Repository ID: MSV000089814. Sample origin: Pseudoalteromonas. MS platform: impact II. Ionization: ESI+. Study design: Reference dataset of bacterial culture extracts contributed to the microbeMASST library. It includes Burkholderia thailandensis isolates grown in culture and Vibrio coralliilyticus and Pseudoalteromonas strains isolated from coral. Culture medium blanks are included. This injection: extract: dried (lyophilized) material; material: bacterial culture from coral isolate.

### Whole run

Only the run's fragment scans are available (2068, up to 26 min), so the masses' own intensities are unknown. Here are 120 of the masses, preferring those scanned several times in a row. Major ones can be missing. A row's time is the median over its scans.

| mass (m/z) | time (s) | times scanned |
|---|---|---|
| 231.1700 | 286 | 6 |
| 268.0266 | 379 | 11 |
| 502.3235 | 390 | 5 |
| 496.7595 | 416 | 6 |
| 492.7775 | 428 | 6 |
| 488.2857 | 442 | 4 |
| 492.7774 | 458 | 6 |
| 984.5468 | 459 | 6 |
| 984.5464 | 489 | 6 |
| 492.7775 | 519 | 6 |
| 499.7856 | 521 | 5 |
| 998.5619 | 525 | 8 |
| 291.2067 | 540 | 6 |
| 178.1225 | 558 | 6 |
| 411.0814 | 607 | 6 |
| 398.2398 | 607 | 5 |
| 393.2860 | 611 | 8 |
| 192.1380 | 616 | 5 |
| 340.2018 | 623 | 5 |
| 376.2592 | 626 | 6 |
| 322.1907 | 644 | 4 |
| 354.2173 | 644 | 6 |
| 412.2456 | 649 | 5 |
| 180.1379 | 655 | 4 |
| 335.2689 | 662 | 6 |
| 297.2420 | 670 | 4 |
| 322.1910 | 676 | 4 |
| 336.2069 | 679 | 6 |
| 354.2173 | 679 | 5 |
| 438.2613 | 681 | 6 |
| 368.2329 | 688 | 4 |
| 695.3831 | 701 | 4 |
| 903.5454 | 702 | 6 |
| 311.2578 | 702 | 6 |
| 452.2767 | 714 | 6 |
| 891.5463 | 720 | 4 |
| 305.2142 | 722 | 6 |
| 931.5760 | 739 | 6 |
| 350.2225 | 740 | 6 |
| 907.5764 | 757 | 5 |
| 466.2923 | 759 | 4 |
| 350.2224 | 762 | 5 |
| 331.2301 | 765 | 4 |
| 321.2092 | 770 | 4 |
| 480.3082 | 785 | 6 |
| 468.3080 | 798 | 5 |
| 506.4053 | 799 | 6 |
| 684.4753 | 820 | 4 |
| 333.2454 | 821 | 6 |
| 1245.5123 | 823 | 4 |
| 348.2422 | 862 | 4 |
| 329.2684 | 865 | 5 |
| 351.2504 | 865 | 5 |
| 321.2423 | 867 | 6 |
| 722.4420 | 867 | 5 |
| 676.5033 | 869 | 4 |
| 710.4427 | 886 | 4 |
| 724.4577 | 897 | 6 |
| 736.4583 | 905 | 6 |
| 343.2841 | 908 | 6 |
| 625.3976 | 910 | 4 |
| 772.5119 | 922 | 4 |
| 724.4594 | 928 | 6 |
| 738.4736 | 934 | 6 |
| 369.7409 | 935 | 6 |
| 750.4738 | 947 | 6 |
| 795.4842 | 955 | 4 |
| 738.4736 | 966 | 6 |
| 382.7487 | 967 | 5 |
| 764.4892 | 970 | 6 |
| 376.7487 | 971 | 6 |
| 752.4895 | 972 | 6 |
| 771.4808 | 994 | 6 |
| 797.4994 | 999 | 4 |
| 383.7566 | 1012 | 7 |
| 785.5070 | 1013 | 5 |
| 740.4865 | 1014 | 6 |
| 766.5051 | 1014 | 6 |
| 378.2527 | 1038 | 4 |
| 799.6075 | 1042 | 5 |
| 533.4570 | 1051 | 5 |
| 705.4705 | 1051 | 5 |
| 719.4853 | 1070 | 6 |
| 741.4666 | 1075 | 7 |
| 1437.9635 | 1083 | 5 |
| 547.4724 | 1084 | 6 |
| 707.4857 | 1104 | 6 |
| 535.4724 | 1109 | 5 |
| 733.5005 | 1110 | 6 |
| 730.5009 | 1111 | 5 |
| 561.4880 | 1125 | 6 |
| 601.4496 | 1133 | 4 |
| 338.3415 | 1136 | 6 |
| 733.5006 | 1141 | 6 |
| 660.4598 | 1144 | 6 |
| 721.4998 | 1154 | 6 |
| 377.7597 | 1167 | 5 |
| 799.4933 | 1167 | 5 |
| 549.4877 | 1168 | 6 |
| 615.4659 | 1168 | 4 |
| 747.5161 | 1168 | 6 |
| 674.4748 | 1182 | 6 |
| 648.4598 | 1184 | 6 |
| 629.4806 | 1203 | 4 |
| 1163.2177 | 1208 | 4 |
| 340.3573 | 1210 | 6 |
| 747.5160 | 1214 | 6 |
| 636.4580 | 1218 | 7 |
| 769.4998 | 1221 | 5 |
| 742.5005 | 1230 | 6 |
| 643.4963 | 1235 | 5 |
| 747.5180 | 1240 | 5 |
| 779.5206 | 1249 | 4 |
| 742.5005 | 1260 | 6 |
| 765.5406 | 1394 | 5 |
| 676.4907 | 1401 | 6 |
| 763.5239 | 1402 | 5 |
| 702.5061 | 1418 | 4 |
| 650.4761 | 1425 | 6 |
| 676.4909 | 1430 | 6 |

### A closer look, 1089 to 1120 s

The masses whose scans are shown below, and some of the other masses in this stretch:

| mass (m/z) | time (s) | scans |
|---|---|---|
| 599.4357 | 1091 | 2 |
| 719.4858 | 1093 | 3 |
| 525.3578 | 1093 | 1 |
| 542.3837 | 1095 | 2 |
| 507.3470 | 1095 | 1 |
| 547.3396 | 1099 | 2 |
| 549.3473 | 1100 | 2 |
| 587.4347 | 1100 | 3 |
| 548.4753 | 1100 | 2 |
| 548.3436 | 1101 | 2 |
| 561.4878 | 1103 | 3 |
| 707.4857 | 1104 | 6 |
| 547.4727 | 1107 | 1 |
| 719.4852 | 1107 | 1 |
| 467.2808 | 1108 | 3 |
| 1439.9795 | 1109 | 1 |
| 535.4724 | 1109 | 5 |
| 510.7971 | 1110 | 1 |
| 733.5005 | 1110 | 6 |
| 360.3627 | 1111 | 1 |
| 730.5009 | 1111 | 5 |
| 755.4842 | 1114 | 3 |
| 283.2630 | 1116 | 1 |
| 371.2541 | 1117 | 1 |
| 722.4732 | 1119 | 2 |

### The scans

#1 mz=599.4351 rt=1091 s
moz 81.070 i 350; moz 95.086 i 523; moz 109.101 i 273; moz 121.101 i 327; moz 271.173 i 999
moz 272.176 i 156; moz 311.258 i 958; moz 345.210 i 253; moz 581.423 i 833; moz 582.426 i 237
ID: Fragments with one fitting formula: 121.101 C9H13+, 109.101 C8H13+, 95.086 C7H11+, 81.070 C6H9+.

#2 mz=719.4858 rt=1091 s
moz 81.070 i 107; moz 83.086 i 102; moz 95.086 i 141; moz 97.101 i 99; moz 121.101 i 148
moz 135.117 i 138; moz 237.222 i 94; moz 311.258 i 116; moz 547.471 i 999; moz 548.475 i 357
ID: Best ion formula, uncertain: C38H72O10P+.
Peak assignments:
547.471: C35H63O4+ loss of C3H9O6P
311.258: C19H35O3+
237.222: C16H29O+
135.117: C10H15+
121.101: C9H13+
97.101: C7H13+
95.086: C7H11+
83.086: C6H11+
81.070: C6H9+

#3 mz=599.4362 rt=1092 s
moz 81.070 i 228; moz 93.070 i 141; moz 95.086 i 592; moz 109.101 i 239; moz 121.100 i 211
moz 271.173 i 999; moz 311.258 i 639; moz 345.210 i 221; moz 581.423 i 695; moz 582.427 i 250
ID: Fragments with one fitting formula: 109.101 C8H13+, 95.086 C7H11+, 93.070 C7H9+, 81.070 C6H9+.

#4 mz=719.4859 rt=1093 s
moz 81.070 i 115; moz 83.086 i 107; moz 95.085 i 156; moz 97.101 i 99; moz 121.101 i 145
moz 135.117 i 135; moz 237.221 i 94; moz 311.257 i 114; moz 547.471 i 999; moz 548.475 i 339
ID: Best ion formula, uncertain: C38H72O10P+.
Peak assignments:
547.471: C35H63O4+ loss of C3H9O6P
311.257: C19H35O3+
237.221: C16H29O+
135.117: C10H15+
121.101: C9H13+
97.101: C7H13+
95.085: C7H11+
83.086: C6H11+
81.070: C6H9+

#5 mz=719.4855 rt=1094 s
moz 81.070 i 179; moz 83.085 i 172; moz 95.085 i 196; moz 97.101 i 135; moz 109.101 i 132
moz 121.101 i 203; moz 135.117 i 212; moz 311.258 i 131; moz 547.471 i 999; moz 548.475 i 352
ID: Best ion formula, uncertain: C38H72O10P+.
Peak assignments:
547.471: C35H63O4+ loss of C3H9O6P
311.258: C19H35O3+
135.117: C10H15+
121.101: C9H13+
109.101: C8H13+
97.101: C7H13+
95.085: C7H11+
83.085: C6H11+
81.070: C6H9+

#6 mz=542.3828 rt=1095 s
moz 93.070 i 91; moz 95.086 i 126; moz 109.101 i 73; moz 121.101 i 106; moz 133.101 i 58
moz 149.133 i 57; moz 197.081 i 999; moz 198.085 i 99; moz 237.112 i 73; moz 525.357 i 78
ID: C33H52NO5+; most likely C33H48O5 as [M+NH4]+. No structure assigned. Confidence 0.73.
Peak assignments:
525.357: C33H49O5+ loss of NH3
237.112: C13H17O4+
197.081: C10H13O4+
149.133: C11H17+
133.101: C10H13+
121.101: C9H13+
109.101: C8H13+
95.086: C7H11+
93.070: C7H9+

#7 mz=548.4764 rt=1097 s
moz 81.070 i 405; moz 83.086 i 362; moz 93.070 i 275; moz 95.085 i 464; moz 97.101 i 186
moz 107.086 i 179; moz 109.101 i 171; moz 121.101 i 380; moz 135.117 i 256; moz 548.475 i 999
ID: Fragments with one fitting formula: 135.117 C10H15+, 121.101 C9H13+, 109.101 C8H13+, 107.086 C8H11+, 97.101 C7H13+, 95.085 C7H11+, 93.070 C7H9+, 83.086 C6H11+, 81.070 C6H9+.

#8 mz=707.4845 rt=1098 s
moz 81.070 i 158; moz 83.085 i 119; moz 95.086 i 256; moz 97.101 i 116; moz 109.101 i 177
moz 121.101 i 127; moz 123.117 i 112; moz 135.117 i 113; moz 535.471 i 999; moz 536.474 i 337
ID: C37H72O10P+; most likely C37H71O10P as [M+H]+. No structure assigned. Confidence 0.97.
Peak assignments:
535.471: C34H63O4+ loss of C3H9O6P
135.117: C10H15+
123.117: C9H15+
121.101: C9H13+
109.101: C8H13+
97.101: C7H13+
95.086: C7H11+
83.085: C6H11+
81.070: C6H9+

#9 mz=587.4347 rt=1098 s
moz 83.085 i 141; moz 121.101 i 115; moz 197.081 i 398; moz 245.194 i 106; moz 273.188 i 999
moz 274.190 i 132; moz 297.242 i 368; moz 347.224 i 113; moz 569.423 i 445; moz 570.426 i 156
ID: Neutral losses: H2O to 569.423. Fragments with one fitting formula: 121.101 C9H13+, 83.085 C6H11+.

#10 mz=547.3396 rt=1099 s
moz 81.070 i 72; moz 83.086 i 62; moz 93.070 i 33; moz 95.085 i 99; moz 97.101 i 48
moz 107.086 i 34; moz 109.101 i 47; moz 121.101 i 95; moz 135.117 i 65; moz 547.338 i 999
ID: Elutes with scan 6, and the two masses fit one molecule, C33H48O5, as [M+NH4]+ there and [M+Na]+ here. The ion is then C33H48NaO5+.
Peak assignments:
547.338: precursor
135.117: C10H15+
121.101: C9H13+
109.101: C8H13+
107.086: C8H11+
97.101: C7H13+
95.085: C7H11+
93.070: C7H9+
83.086: C6H11+
81.070: C6H9+

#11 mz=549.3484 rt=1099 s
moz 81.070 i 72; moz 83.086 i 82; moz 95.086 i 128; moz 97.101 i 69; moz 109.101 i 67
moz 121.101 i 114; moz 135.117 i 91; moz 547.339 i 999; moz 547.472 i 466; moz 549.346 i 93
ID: Fragments with one fitting formula: 135.117 C10H15+, 121.101 C9H13+, 109.101 C8H13+, 97.101 C7H13+, 95.086 C7H11+, 83.086 C6H11+, 81.070 C6H9+.

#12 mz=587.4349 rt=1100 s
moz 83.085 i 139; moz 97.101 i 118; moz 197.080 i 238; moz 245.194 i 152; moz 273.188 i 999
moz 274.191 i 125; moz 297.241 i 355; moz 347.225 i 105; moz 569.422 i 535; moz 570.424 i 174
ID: Fragments with one fitting formula: 97.101 C7H13+, 83.085 C6H11+.

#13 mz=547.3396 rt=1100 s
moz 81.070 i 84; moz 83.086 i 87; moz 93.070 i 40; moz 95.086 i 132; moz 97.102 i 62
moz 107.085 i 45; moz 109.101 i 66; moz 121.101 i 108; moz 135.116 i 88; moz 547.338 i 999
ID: Comes out with scan 6, and the two masses fit one molecule, C33H48O5, as [M+NH4]+ there and [M+Na]+ here. So this ion is probably C33H48NaO5+.
Peak assignments:
547.338: precursor
135.116: C10H15+
121.101: C9H13+
109.101: C8H13+
107.085: C8H11+
97.102: C7H13+
95.086: C7H11+
93.070: C7H9+
83.086: C6H11+
81.070: C6H9+

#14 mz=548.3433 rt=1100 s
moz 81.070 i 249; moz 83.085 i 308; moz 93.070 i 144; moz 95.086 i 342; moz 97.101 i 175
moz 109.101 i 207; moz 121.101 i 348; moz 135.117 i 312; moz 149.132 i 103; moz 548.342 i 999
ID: Formula candidates: C27H50NO10+ 0.43. Fragments with one fitting formula: 135.117 C10H15+, 121.101 C9H13+, 109.101 C8H13+, 97.101 C7H13+, 95.086 C7H11+, 93.070 C7H9+, 83.085 C6H11+, 81.070 C6H9+.

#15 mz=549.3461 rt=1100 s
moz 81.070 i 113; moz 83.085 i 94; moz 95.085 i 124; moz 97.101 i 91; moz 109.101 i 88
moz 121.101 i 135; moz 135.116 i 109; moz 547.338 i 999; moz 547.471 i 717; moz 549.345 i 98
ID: Fragments with one fitting formula: 135.116 C10H15+, 121.101 C9H13+, 109.101 C8H13+, 97.101 C7H13+, 95.085 C7H11+, 83.085 C6H11+, 81.070 C6H9+.

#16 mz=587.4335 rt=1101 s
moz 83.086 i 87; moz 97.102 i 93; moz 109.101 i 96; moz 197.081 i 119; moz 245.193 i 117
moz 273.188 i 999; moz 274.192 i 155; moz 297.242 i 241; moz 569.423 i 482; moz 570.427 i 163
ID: Formula candidates: C33H63O6S+ 0.28. Neutral losses: H2O to 569.423. Fragments with one fitting formula: 109.101 C8H13+, 97.102 C7H13+, 83.086 C6H11+.

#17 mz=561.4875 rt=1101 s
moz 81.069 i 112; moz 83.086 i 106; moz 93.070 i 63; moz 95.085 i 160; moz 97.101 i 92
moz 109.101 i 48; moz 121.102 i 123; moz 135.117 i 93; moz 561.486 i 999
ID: Best ion formula, uncertain: C36H65O4+.
Peak assignments:
561.486: precursor
135.117: C10H15+
121.102: C9H13+
109.101: C8H13+
97.101: C7H13+
95.085: C7H11+
93.070: C7H9+
83.086: C6H11+
81.069: C6H9+

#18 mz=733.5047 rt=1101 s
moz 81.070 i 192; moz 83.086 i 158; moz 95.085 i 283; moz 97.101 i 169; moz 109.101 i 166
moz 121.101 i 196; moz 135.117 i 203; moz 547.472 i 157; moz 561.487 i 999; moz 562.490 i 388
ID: Fragments with one fitting formula: 135.117 C10H15+, 121.101 C9H13+, 109.101 C8H13+, 97.101 C7H13+, 95.085 C7H11+, 83.086 C6H11+, 81.070 C6H9+.

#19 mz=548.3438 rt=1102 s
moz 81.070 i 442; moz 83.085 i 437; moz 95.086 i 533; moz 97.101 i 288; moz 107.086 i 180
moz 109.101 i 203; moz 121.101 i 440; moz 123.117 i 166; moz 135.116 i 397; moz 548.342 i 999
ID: Formula candidates: C27H50NO10+ 0.24. Fragments with one fitting formula: 135.116 C10H15+, 123.117 C9H15+, 121.101 C9H13+, 109.101 C8H13+, 107.086 C8H11+, 97.101 C7H13+, 95.086 C7H11+, 83.085 C6H11+, 81.070 C6H9+.

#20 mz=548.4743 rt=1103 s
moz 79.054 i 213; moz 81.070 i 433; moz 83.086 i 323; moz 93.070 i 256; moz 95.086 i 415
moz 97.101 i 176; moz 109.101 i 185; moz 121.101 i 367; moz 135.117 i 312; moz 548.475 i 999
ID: Best ion formula, uncertain: C35H63O4+.

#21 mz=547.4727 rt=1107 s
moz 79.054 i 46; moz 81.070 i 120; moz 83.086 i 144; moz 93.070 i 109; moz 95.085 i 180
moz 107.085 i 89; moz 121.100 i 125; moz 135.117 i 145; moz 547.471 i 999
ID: Best ion formula, uncertain: C35H63O4+.
Peak assignments:
547.471: precursor
135.117: C10H15+
121.100: C9H13+
107.085: C8H11+
95.085: C7H11+
93.070: C7H9+
83.086: C6H11+
81.070: C6H9+
79.054: C6H7+

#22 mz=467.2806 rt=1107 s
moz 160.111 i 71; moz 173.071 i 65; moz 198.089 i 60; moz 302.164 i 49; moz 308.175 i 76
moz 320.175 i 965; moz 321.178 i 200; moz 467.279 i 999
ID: C30H35N4O+; most likely C30H34N4O as [M+H]+. No structure assigned. Confidence 0.73.
Peak assignments:
467.279: precursor
320.175: C20H22N3O+ loss of C10H13N
308.175: C19H22N3O+ loss of C11H13N
173.071: C10H9N2O+
160.111: C11H14N+

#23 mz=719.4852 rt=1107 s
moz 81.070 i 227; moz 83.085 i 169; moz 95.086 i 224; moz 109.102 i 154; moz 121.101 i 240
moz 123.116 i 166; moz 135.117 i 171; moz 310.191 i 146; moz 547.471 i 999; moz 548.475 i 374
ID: Best ion formula, uncertain: C38H72O10P+.
Peak assignments:
547.471: C35H63O4+ loss of C3H9O6P
135.117: C10H15+
123.116: C9H15+
121.101: C9H13+
109.102: C8H13+
95.086: C7H11+
83.085: C6H11+
81.070: C6H9+

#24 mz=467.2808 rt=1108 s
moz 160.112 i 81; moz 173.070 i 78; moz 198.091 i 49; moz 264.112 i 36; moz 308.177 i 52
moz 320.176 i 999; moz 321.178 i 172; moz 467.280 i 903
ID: C30H35N4O+; most likely C30H34N4O as [M+H]+. No structure assigned. Confidence 0.73.
Peak assignments:
467.280: precursor
320.176: C20H22N3O+ loss of C10H13N
198.091: C13H12NO+
173.070: C10H9N2O+
160.112: C11H14N+

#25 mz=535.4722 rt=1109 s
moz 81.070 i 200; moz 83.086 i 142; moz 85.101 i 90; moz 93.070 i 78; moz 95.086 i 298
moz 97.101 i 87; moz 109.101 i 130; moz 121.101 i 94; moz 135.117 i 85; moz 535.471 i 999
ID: Best ion formula, uncertain: C34H63O4+.
Peak assignments:
535.471: precursor
135.117: C10H15+
121.101: C9H13+
109.101: C8H13+
97.101: C7H13+
95.086: C7H11+
93.070: C7H9+
85.101: C6H13+
83.086: C6H11+
81.070: C6H9+

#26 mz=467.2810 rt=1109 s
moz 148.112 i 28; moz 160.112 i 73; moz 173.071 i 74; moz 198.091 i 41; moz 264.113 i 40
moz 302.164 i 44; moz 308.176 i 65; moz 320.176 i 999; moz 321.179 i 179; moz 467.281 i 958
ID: C30H35N4O+; most likely C30H34N4O as [M+H]+. No structure assigned. Confidence 0.73.
Peak assignments:
467.281: precursor
320.176: C20H22N3O+ loss of C10H13N
308.176: C19H22N3O+ loss of C11H13N
302.164: C20H20N3+ loss of C10H15NO
264.113: C16H14N3O+
198.091: C13H12NO+
173.071: C10H9N2O+
160.112: C11H14N+

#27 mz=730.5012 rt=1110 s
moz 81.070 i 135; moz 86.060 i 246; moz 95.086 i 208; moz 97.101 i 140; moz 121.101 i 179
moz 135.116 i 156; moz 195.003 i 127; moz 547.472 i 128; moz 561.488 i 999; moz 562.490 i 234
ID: Fragments with one fitting formula: 135.116 C10H15+, 121.101 C9H13+, 97.101 C7H13+, 95.086 C7H11+, 86.060 C4H8NO+, 81.070 C6H9+.

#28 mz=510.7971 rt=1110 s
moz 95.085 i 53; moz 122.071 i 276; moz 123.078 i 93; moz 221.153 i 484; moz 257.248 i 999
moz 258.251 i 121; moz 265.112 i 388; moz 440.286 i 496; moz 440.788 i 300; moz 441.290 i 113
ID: Fragments with one fitting formula: 122.071 C6H8N3+, 95.085 C7H11+.

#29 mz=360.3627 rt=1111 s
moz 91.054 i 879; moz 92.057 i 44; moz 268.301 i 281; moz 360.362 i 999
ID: [M]+ of C25H46N: Cetalkonium, CCCCCCCCCCCCCCCC[N+](C)(C)Cc1ccccc1, or an isomer much like it. Confidence 0.94. Likely class: Benzene and substituted derivatives.
Peak assignments:
360.362: precursor
91.054: C7H7+

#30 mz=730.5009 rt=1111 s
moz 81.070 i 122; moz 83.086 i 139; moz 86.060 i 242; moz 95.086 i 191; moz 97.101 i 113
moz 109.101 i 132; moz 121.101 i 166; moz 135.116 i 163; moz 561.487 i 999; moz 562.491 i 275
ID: Fragments with one fitting formula: 135.116 C10H15+, 121.101 C9H13+, 109.101 C8H13+, 97.101 C7H13+, 95.086 C7H11+, 86.060 C4H8NO+, 83.086 C6H11+, 81.070 C6H9+.

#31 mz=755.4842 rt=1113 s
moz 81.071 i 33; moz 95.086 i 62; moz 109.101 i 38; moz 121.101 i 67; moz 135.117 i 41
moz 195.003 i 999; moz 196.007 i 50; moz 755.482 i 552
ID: C39H73NaO10P+; most likely C39H73O10P as [M+Na]+. No structure assigned. Confidence 0.87. Likely class: Glycerophospholipids.
Peak assignments:
755.482: precursor
195.003: C3H9NaO6P+
135.117: C10H15+
121.101: C9H13+
95.086: C7H11+

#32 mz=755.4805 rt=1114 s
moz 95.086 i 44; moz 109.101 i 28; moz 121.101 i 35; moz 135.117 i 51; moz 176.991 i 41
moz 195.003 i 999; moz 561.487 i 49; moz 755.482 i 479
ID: C39H73NaO10P+; most likely C39H73O10P as [M+Na]+. No structure assigned. Confidence 0.86.
Peak assignments:
755.482: precursor
195.003: C3H9NaO6P+
135.117: C10H15+
95.086: C7H11+

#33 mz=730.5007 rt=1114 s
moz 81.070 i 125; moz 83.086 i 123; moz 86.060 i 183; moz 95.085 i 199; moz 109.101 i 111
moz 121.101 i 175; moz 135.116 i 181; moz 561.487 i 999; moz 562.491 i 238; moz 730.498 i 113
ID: Formula candidates: C39H73NO9P+ 0.78. If right, neutral C39H72NO9P, [M+H]+. If C39H73NO9P+: assigned product ions: 561.487 C36H65O4+, 135.116 C10H15+, 121.101 C9H13+, 109.101 C8H13+, 95.085 C7H11+, 86.060 C4H8NO+, 83.086 C6H11+, 81.070 C6H9+.

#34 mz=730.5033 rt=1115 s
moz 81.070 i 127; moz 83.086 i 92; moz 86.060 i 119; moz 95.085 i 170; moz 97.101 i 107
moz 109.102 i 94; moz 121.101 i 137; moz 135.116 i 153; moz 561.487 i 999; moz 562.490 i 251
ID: Fragments with one fitting formula: 135.116 C10H15+, 121.101 C9H13+, 109.102 C8H13+, 97.101 C7H13+, 95.085 C7H11+, 86.060 C4H8NO+, 83.086 C6H11+, 81.070 C6H9+.

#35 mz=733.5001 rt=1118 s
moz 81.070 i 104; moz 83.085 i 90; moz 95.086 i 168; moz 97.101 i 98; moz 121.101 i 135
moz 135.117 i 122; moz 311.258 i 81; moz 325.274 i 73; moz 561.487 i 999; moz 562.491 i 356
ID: Elutes with scan 31, and the two masses fit one molecule, C39H73O10P, as [M+Na]+ there and [M+H]+ here. So this ion is probably C39H74O10P+.
Peak assignments:
561.487: C36H65O4+ loss of C3H9O6P
325.274: C20H37O3+
311.258: C19H35O3+
135.117: C10H15+
121.101: C9H13+
97.101: C7H13+
95.086: C7H11+
83.085: C6H11+
81.070: C6H9+

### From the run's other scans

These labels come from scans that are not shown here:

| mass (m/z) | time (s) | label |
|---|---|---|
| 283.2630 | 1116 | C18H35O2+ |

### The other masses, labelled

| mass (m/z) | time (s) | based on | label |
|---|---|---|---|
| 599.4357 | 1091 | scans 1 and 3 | unassigned |
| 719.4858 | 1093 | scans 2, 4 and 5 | tentatively C38H72O10P+ |
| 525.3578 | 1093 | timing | probably [M+H]+ of the molecule that gives 542.3837 (C33H48O5) |
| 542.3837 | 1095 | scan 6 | probably C33H48O5 [M+NH4]+ |
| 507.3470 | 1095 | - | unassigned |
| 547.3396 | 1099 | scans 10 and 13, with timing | probably [M+Na]+ of the molecule that gives 542.3837 (C33H48O5) |
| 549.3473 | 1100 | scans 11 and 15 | unassigned |
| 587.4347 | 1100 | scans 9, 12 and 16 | unassigned |
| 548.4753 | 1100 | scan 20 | perhaps an isotope peak of C35H63O4+ |
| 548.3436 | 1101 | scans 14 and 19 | unassigned |
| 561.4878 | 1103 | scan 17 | tentatively C36H65O4+ |
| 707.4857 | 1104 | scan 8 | probably C37H71O10P [M+H]+ |
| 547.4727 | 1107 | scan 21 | tentatively C35H63O4+ |
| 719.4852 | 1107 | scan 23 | tentatively C38H72O10P+ |
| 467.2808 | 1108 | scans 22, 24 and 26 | probably C30H34N4O [M+H]+ |
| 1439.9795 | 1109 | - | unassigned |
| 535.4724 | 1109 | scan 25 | tentatively C34H63O4+ |
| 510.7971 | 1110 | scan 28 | unassigned |
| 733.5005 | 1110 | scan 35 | probably C39H73O10P [M+H]+ |
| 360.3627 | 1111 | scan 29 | Cetalkonium or an isomer, C25H46N [M]+, usually a lab contaminant |
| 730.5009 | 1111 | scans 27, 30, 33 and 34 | unassigned |
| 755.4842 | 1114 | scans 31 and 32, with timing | probably [M+Na]+ of the molecule that gives 733.5005 (C39H73O10P) |
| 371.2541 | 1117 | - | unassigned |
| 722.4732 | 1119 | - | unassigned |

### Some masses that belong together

- At 1095 s, 3 masses probably come from one molecule, C33H48O5: 542.3837 [M+NH4]+, 525.3578 [M+H]+ and 547.3396 [M+Na]+.
- At 1110 s, 2 masses probably come from one molecule, C39H73O10P: 733.5005 [M+H]+ and 755.4842 [M+Na]+.